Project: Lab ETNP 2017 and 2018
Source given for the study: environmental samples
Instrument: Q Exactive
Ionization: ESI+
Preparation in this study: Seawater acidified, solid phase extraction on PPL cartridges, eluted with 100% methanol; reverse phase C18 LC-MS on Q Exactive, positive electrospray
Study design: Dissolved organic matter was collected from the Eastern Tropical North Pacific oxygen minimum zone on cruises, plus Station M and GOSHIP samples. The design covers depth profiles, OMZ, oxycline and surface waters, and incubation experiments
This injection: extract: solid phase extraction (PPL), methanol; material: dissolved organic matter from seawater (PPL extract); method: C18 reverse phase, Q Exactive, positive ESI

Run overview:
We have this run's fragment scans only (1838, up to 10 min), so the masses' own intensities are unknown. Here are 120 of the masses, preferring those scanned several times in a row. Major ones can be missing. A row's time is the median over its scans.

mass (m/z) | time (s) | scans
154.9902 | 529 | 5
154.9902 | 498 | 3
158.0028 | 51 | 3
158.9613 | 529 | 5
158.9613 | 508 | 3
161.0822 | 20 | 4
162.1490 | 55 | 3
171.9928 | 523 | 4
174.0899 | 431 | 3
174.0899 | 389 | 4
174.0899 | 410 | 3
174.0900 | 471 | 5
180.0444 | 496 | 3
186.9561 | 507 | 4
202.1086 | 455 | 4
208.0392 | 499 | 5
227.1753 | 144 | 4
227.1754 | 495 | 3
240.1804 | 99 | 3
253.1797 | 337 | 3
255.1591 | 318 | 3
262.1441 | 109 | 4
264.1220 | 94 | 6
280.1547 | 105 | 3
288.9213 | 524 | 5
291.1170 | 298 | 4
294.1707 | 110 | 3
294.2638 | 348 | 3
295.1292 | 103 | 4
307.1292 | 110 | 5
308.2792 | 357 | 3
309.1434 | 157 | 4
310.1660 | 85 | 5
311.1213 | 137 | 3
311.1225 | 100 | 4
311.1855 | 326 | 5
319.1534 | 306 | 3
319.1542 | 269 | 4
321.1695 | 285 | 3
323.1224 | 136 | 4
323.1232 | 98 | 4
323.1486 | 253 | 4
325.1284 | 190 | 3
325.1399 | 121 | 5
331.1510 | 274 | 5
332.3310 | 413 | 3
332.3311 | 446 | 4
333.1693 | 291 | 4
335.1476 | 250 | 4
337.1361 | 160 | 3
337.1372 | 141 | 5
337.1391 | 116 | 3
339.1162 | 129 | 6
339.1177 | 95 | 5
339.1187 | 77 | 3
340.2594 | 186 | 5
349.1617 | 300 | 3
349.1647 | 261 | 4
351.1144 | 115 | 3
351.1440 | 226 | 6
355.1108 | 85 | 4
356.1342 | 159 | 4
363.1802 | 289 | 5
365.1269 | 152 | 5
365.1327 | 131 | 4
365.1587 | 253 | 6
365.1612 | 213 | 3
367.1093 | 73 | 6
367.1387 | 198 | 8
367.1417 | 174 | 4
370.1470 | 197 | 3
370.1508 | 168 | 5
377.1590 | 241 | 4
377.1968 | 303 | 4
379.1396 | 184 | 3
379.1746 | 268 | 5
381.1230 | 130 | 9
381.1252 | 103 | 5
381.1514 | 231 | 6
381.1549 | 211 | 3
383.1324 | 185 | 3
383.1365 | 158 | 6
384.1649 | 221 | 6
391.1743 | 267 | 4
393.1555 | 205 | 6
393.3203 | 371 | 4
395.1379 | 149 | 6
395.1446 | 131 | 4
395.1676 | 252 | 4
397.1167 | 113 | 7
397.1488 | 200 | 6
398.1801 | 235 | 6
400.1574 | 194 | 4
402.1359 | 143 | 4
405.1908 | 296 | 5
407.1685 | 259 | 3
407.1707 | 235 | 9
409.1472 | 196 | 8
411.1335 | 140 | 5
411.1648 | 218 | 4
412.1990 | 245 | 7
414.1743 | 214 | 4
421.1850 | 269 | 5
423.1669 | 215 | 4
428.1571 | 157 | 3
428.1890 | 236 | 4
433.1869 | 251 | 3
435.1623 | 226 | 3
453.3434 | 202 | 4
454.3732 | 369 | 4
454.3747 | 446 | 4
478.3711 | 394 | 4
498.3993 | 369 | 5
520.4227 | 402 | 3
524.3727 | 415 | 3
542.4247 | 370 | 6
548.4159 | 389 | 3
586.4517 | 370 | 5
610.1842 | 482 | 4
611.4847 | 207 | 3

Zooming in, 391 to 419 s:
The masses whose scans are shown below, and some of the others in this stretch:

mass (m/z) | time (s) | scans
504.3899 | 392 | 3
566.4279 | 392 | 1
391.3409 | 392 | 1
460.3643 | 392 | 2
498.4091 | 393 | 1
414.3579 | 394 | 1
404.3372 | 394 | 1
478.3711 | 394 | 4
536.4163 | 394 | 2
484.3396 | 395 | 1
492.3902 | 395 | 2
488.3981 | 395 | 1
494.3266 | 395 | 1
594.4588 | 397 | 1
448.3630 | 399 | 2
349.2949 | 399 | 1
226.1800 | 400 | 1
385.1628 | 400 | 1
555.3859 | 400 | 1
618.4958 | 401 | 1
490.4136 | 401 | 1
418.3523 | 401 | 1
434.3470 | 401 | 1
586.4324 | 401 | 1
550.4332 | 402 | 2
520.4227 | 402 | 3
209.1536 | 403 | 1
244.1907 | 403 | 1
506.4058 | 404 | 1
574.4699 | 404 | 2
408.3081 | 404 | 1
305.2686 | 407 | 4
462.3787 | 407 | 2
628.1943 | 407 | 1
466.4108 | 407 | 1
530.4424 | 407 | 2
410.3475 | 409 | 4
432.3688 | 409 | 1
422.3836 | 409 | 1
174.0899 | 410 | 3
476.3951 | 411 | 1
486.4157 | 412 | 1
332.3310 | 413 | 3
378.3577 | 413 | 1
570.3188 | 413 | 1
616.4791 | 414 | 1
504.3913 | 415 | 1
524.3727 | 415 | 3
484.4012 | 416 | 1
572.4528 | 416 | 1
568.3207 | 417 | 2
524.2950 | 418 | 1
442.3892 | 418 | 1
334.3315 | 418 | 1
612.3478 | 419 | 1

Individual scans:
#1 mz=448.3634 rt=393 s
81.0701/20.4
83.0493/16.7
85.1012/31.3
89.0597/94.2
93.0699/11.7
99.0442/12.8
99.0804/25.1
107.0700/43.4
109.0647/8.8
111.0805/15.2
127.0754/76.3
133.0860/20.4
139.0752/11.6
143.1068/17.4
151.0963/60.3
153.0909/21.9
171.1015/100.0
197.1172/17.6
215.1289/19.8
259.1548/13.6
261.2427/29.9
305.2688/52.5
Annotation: Ion C24H50NO6+, likely [M+NH4]+ of C24H46O6; structure open. Confidence 0.95.
Fragment ions: 305.2688 C17H37O4+; 261.2427 C15H33O3+; 197.1172 C11H17O3+; 171.1015 C9H15O3+; 153.0909 C9H13O2+; 151.0963 C6H15O4+; 143.1068 C8H15O2+; 139.0752 C8H11O2+; 127.0754 C7H11O2+; 111.0805 C7H11O+; 109.0647 C7H9O+; 107.0700 C4H11O3+; 99.0804 C6H11O+; 99.0442 C5H7O2+; 93.0699 C7H9+; 85.1012 C6H13+; 83.0493 C5H7O+; 81.0701 C6H9+

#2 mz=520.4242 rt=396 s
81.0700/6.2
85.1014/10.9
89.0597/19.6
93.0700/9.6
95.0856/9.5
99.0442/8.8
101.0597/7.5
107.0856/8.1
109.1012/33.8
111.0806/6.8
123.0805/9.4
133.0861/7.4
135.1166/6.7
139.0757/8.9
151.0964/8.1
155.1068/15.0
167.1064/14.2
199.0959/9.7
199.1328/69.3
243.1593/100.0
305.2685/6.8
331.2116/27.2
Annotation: Low-mass fragments fit 155.1068 C9H15O2+, 139.0757 C8H11O2+, 135.1166 C10H15+, 133.0861 C6H13O3+, 123.0805 C8H11O+, 111.0806 C7H11O+, 109.1012 C8H13+, 107.0856 C8H11+, 101.0597 C5H9O2+, 99.0442 C5H7O2+, 95.0856 C7H11+, 93.0700 C7H9+, 89.0597 C4H9O2+, 85.1014 C6H13+, 81.0700 C6H9+. No formula scored well. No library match.

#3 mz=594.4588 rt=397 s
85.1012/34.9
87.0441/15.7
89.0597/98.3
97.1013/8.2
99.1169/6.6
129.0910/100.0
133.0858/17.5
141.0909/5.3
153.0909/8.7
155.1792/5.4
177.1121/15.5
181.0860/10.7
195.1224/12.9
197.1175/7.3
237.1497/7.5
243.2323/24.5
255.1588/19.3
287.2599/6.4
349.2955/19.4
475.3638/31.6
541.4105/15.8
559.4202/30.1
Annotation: Neutral losses: H2O + NH3 to 559.4202. Low-mass fragments fit 155.1792 C11H23+, 141.0909 C8H13O2+, 133.0858 C6H13O3+, 129.0910 C7H13O2+, 99.1169 C7H15+, 97.1013 C7H13+, 89.0597 C4H9O2+, 87.0441 C4H7O2+, 85.1012 C6H13+. Ranked ion formulas (unconfirmed): C31H64NO9+, score 0.26. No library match.

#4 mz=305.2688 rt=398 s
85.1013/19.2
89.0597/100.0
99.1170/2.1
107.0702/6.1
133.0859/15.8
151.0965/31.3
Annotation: Composition C17H37O4+; not identified further. Confidence 1.00. Likely class: Organooxygen compounds.
Fragment ions: 151.0965 C6H15O4+; 107.0702 C4H11O3+; 85.1013 C6H13+

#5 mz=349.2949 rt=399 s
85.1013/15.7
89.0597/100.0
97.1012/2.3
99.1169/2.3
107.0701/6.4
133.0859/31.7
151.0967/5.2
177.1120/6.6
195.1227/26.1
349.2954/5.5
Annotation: Composition C19H41O5+; not identified further. Confidence 1.00. Likely class: Organooxygen compounds.
Fragment ions: 349.2954 precursor; 195.1227 C8H19O5+; 151.0967 C6H15O4+; 107.0701 C4H11O3+; 85.1013 C6H13+

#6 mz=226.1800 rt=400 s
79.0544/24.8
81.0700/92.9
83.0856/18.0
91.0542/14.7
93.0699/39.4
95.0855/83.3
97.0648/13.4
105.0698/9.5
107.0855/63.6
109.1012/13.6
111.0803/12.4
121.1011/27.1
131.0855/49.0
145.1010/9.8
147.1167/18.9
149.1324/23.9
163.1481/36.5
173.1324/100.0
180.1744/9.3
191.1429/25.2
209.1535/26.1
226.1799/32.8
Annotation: Level 3: related to the [M+H-H2O]+ ion of Brassylic acid, O=C(O)CCCCCCCCCCCC(=O)O, with +HN -O (-0.9840 Da). That gives C13H24NO2+. Reads as O replaced by NH (such as acid to amide). The scaffold is a hypothesis.
Fragment ions: 226.1799 precursor; 209.1535 C13H21O2+ (loss of NH3); 191.1429 C13H19O+ (loss of H2O + NH3); 180.1744 C12H22N+ (loss of CH2O2); 173.1324 C13H17+ (loss of 2 H2O + NH3); 163.1481 C12H19+ (loss of CH5NO2); 149.1324 C11H17+ (loss of C2H7NO2); 147.1167 C11H15+; 145.1010 C11H13+; 131.0855 C10H11+; 121.1011 C9H13+; 111.0803 C7H11O+; 109.1012 C8H13+; 107.0855 C8H11+; 105.0698 C8H9+; 97.0648 C6H9O+; 95.0855 C7H11+; 93.0699 C7H9+; 91.0542 C7H7+; 83.0856 C6H11+; 81.0700 C6H9+; 79.0544 C6H7+

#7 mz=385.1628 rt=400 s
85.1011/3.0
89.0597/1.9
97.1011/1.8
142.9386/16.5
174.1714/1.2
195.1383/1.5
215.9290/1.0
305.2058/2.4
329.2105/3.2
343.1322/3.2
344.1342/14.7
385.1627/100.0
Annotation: Neutral losses: SO3 to 305.2058. Low-mass fragments fit 174.1714 C7H20N5+, 97.1011 C7H13+, 89.0597 C4H9O2+, 85.1011 C6H13+. No formula scored well. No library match.

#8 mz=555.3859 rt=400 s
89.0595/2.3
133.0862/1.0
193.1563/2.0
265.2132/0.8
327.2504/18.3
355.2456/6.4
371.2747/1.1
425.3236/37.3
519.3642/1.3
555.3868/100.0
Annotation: Ion C29H56NaO8+, likely [M+Na]+ of C29H56O8; structure open. Another ion of the same compound would help confirm this. Confidence 0.93.
Fragment ions: 555.3868 precursor; 425.3236 C23H46NaO5+; 355.2456 C18H36NaO5+; 327.2504 C17H36NaO4+; 193.1563 C11H22NaO+

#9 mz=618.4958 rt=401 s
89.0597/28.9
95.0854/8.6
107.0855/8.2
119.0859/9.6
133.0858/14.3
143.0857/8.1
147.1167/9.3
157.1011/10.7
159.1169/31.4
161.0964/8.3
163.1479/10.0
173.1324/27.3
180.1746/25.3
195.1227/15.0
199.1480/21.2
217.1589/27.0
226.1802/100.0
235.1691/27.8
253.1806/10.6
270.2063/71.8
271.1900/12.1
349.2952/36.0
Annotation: Low-mass fragments fit 173.1324 C13H17+, 163.1479 C12H19+, 159.1169 C12H15+, 157.1011 C12H13+, 147.1167 C11H15+, 143.0857 C11H11+, 133.0858 C6H13O3+, 119.0859 C9H11+, 107.0855 C8H11+, 95.0854 C7H11+, 89.0597 C4H9O2+. Ranked ion formulas (unconfirmed): C34H68NO8+, score 0.14. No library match.

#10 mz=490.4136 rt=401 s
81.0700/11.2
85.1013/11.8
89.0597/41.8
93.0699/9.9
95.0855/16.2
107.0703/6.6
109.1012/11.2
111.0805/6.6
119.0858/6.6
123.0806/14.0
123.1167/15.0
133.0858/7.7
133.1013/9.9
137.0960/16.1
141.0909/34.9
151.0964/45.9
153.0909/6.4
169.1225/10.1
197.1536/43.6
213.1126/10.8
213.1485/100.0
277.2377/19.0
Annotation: Low-mass fragments fit 169.1225 C10H17O2+, 141.0909 C8H13O2+, 137.0960 C9H13O+, 133.1013 C10H13+, 133.0858 C6H13O3+, 123.1167 C9H15+, 123.0806 C8H11O+, 119.0858 C9H11+, 111.0805 C7H11O+, 109.1012 C8H13+, 107.0703 C4H11O3+, 95.0855 C7H11+, 93.0699 C7H9+, 89.0597 C4H9O2+, 85.1013 C6H13+, 81.0700 C6H9+. No formula scored well. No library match.

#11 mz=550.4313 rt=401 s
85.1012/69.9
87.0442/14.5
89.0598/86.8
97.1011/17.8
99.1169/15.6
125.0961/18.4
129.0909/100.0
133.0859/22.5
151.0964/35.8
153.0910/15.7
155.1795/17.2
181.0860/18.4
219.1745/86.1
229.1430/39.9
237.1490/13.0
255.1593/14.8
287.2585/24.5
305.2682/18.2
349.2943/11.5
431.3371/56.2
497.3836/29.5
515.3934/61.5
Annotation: Ion C29H60NO8+, likely [M+NH4]+ of C29H56O8; structure open. Confidence 0.99.
Fragment ions: 515.3934 C29H55O7+ (loss of H2O + NH3); 497.3836 C29H53O6+ (loss of 2 H2O + NH3); 431.3371 C24H47O6+; 349.2943 C19H41O5+; 305.2682 C17H37O4+; 287.2585 C17H35O3+; 255.1593 C14H23O4+; 237.1490 C14H21O3+; 229.1430 C12H21O4+; 219.1745 C15H23O+; 181.0860 C10H13O3+; 155.1795 C11H23+; 153.0910 C9H13O2+; 151.0964 C6H15O4+; 129.0909 C7H13O2+; 125.0961 C8H13O+; 99.1169 C7H15+; 97.1011 C7H13+; 87.0442 C4H7O2+; 85.1012 C6H13+

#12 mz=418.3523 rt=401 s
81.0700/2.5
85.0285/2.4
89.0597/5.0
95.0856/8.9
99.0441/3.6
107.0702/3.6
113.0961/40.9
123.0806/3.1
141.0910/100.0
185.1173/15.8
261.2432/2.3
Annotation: Composition C23H48NO5+; not identified further. Confidence 0.99.
Fragment ions: 185.1173 C10H17O3+; 141.0910 C8H13O2+; 113.0961 C7H13O+; 95.0856 C7H11+

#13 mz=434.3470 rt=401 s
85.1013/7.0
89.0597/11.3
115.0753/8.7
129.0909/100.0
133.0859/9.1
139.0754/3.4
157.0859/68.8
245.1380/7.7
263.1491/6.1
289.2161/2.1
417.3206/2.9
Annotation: Tentative composition C23H48NO6+. A better scan would help confirm this. Confidence 0.64.
Fragment ions: 263.1491 C12H23O6+; 157.0859 C8H13O3+; 129.0909 C7H13O2+; 115.0753 C6H11O2+; 85.1013 C6H13+

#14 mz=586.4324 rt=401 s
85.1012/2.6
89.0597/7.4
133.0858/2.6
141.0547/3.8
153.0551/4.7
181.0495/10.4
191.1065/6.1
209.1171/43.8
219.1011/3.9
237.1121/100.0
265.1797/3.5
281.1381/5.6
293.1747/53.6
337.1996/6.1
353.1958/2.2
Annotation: Ranked ion formulas (unconfirmed): C32H60NO8+, score 0.52. Top candidate: [M+NH4]+ of C32H56O8. If C32H60NO8+: assigned ions: 293.1747 C17H25O4+, 281.1381 C15H21O5+, 237.1121 C13H17O4+, 209.1171 C12H17O3+, 191.1065 C12H15O2+, 181.0495 C9H9O4+, 153.0551 C8H9O3+. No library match.

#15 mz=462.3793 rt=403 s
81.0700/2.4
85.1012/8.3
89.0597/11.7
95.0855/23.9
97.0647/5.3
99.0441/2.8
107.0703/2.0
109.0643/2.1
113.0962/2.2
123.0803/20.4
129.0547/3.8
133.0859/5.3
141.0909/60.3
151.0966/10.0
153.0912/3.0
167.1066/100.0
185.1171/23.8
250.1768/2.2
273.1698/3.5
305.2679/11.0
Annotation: Ion C25H52NO6+, likely [M+NH4]+ of C25H48O6; structure open. Confidence 0.94.
Fragment ions: 305.2679 C17H37O4+; 185.1171 C10H17O3+; 167.1066 C10H15O2+; 151.0966 C6H15O4+; 141.0909 C8H13O2+; 123.0803 C8H11O+; 97.0647 C6H9O+; 95.0855 C7H11+; 85.1012 C6H13+

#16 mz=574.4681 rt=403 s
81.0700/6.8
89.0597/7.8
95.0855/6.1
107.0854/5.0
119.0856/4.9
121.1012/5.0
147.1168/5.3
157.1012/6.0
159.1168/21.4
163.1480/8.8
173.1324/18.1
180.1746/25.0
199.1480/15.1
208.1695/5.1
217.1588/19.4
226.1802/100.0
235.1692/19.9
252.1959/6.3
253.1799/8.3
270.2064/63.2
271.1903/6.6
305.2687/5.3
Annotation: Ranked ion formulas (unconfirmed): C32H64NO7+, score 0.83. If C32H64NO7+: assigned product ions: 305.2687 C17H37O4+, 271.1903 C15H27O4+, 270.2064 C15H28NO3+, 253.1799 C15H25O3+, 252.1959 C15H26NO2+, 235.1692 C15H23O2+, 226.1802 C13H24NO2+, 217.1588 C15H21O+, 208.1695 C13H22NO+, 199.1480 C15H19+, 180.1746 C12H22N+, 173.1324 C13H17+, 163.1480 C12H19+, 159.1168 C12H15+, 157.1012 C12H13+, 147.1168 C11H15+, 121.1012 C9H13+, 119.0856 C9H11+, 107.0854 C8H11+, 95.0855 C7H11+, 81.0700 C6H9+. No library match.

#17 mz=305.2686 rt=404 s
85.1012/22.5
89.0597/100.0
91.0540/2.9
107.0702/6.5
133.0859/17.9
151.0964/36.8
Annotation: Composition C17H37O4+; not identified further. Confidence 1.00.
Fragment ions: 151.0964 C6H15O4+; 107.0702 C4H11O3+; 85.1012 C6H13+

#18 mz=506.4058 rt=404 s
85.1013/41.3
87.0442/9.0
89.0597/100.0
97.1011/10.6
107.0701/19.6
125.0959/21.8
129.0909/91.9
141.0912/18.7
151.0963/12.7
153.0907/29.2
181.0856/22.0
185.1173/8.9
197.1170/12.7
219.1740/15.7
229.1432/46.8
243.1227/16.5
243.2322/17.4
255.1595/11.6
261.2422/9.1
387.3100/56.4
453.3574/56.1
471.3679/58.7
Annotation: Tentative composition C27H56NO7+. Confidence 0.54.
Fragment ions: 471.3679 C27H51O6+ (loss of H2O + NH3); 453.3574 C27H49O5+ (loss of 2 H2O + NH3); 387.3100 C22H43O5+; 261.2422 C15H33O3+; 255.1595 C14H23O4+; 243.2322 C15H31O2+; 243.1227 C12H19O5+; 229.1432 C12H21O4+; 219.1740 C15H23O+; 197.1170 C11H17O3+; 185.1173 C10H17O3+; 181.0856 C10H13O3+; 153.0907 C9H13O2+; 151.0963 C6H15O4+; 141.0912 C8H13O2+; 129.0909 C7H13O2+; 125.0959 C8H13O+; 107.0701 C4H11O3+; 97.1011 C7H13+; 87.0442 C4H7O2+; 85.1013 C6H13+

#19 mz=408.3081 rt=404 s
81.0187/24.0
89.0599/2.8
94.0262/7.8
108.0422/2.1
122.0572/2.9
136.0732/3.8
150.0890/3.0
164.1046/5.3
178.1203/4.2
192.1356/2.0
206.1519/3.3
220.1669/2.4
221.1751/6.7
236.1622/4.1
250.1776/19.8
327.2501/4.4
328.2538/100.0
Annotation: Tentative composition C22H43NNaO4+. A better scan would help confirm this. Much of the strong signal is not assigned to this ion.

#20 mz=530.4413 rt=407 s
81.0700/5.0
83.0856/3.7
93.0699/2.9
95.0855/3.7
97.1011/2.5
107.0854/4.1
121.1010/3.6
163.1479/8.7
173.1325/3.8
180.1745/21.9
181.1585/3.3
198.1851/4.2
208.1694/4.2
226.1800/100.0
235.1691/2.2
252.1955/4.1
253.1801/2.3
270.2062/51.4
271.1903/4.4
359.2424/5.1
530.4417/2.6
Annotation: Composition C30H60NO6+; not identified further. Confidence 0.93.
Fragment ions: 530.4417 precursor; 359.2424 C19H35O6+; 271.1903 C15H27O4+; 270.2062 C15H28NO3+; 252.1955 C15H26NO2+; 226.1800 C13H24NO2+; 208.1694 C13H22NO+; 198.1851 C12H24NO+; 180.1745 C12H22N+; 163.1479 C12H19+; 107.0854 C8H11+; 81.0700 C6H9+

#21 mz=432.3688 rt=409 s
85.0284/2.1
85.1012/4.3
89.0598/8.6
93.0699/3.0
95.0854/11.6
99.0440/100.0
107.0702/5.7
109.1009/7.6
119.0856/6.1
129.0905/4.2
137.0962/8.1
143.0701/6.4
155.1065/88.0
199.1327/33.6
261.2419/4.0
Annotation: Ranked ion formulas (unconfirmed): C24H50NO5+, score 0.84. Top candidate: [M+NH4]+ of C24H46O5. If C24H50NO5+: assigned ions: 199.1327 C11H19O3+, 155.1065 C9H15O2+, 143.0701 C7H11O3+, 137.0962 C9H13O+, 129.0905 C7H13O2+, 119.0856 C9H11+, 109.1009 C8H13+, 107.0702 C4H11O3+, 99.0440 C5H7O2+, 95.0854 C7H11+, 85.1012 C6H13+. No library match.

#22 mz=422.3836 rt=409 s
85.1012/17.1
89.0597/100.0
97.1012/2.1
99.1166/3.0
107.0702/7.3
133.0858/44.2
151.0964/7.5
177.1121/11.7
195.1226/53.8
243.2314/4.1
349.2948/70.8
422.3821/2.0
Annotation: Ion C23H52NO5+, likely [M+NH4]+ of C23H48O5; structure open. Confidence 0.94. Likely class: Organooxygen compounds.
Fragment ions: 422.3821 precursor; 349.2948 C19H41O5+ (loss of C4H11N); 195.1226 C8H19O5+; 151.0964 C6H15O4+; 107.0702 C4H11O3+; 85.1012 C6H13+
Candidates for C23H48O5 [M+NH4]+, with the chance of each: 2-[2-[2-(2-pentadecoxyethoxy)ethoxy]ethoxy]ethanol, CCCCCCCCCCCCCCCOCCOCCOCCOCCO 0.52; something else 0.48

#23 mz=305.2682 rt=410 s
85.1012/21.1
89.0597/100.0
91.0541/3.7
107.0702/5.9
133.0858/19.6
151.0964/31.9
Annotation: Composition C17H37O4+; not identified further. Confidence 1.00. Likely class: Organooxygen compounds.
Fragment ions: 151.0964 C6H15O4+; 107.0702 C4H11O3+; 85.1012 C6H13+

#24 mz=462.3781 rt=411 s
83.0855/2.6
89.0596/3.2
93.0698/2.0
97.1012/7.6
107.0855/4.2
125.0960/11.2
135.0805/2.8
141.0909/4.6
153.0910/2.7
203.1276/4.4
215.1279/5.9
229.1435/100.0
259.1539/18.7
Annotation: Ion C25H52NO6+, likely [M+NH4]+ of C25H48O6; structure open. Confidence 0.96. Likely class: Fatty Acyls.
Fragment ions: 229.1435 C12H21O4+; 215.1279 C11H19O4+; 203.1276 C10H19O4+; 141.0909 C8H13O2+; 125.0960 C8H13O+; 107.0855 C8H11+; 97.1012 C7H13+

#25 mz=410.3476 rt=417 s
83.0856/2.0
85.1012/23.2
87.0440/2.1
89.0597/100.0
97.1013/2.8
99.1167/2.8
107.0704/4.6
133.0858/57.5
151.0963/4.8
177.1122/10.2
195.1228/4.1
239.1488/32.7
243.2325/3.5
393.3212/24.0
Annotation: [M+NH4]+ of C21H44O6; a weak lead is 2-[2-[2-[2-(2-undecoxyethoxy)ethoxy]ethoxy]ethoxy]ethanol, CCCCCCCCCCCOCCOCCOCCOCCOCCO or something close to it. Confidence 0.66. Likely class: Organooxygen compounds.
Fragment ions: 393.3212 C21H45O6+ (loss of NH3); 239.1488 C10H23O6+; 195.1228 C8H19O5+; 151.0963 C6H15O4+; 107.0704 C4H11O3+; 85.1012 C6H13+

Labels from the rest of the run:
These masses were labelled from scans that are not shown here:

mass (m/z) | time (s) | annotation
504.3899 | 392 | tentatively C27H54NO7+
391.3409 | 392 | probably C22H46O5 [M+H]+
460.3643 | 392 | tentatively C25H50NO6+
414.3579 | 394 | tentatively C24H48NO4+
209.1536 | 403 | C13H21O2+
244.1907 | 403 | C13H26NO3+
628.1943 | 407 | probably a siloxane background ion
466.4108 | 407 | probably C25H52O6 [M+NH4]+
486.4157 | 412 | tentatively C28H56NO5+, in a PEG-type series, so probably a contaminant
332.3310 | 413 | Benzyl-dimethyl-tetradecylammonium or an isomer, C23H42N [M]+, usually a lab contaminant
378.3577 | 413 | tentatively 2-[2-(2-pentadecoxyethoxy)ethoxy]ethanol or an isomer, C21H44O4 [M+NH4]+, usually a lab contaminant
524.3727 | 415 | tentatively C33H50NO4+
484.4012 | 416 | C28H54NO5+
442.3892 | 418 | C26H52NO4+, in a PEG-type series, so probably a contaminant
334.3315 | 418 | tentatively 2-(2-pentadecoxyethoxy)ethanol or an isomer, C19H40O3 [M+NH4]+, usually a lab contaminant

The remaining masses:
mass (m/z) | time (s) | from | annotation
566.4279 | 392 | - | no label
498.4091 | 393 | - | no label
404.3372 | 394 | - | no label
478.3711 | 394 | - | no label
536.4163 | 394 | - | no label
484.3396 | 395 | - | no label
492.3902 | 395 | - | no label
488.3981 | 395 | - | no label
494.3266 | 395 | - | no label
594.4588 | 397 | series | likely an ethoxylated polymer, in a series with steps of C2H4O
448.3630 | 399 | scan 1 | probably C24H46O6 [M+NH4]+
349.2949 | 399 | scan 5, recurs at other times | C19H41O5+ (perhaps background, or a peak's tail)
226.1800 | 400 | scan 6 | C13H24NO2+
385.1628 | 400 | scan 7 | no label
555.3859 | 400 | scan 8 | probably C29H56O8 [M+Na]+
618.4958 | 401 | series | likely an ethoxylated polymer, in a series with steps of C2H4O
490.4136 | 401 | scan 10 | no label
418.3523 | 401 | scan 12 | C23H48NO5+, in a PEG-type series, so probably a contaminant
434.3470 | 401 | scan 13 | tentatively C23H48NO6+
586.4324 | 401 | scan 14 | no label
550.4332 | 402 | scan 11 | probably C29H56O8 [M+NH4]+, in a PEG-type series, so probably a contaminant
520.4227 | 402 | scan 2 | no label
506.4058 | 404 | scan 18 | tentatively C27H56NO7+, in a PEG-type series, so probably a contaminant
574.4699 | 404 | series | likely an ethoxylated polymer, in a series with steps of C2H4O
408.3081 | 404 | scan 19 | tentatively C22H43NNaO4+ (the spectrum may be mixed)
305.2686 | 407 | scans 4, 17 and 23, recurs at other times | C17H37O4+ (perhaps background, or a peak's tail)
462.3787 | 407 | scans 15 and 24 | probably C25H48O6 [M+NH4]+, in a PEG-type series, so probably a contaminant
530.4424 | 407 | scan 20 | C30H60NO6+, in a PEG-type series, so probably a contaminant
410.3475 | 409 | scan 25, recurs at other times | tentatively 2-[2-[2-[2-(2-undecoxyethoxy)ethoxy]ethoxy]ethoxy]ethanol or an isomer, C21H44O6 [M+NH4]+, usually a lab contaminant (perhaps background, or a peak's tail)
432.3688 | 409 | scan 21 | no label
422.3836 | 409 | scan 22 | probably C23H48O5 [M+NH4]+
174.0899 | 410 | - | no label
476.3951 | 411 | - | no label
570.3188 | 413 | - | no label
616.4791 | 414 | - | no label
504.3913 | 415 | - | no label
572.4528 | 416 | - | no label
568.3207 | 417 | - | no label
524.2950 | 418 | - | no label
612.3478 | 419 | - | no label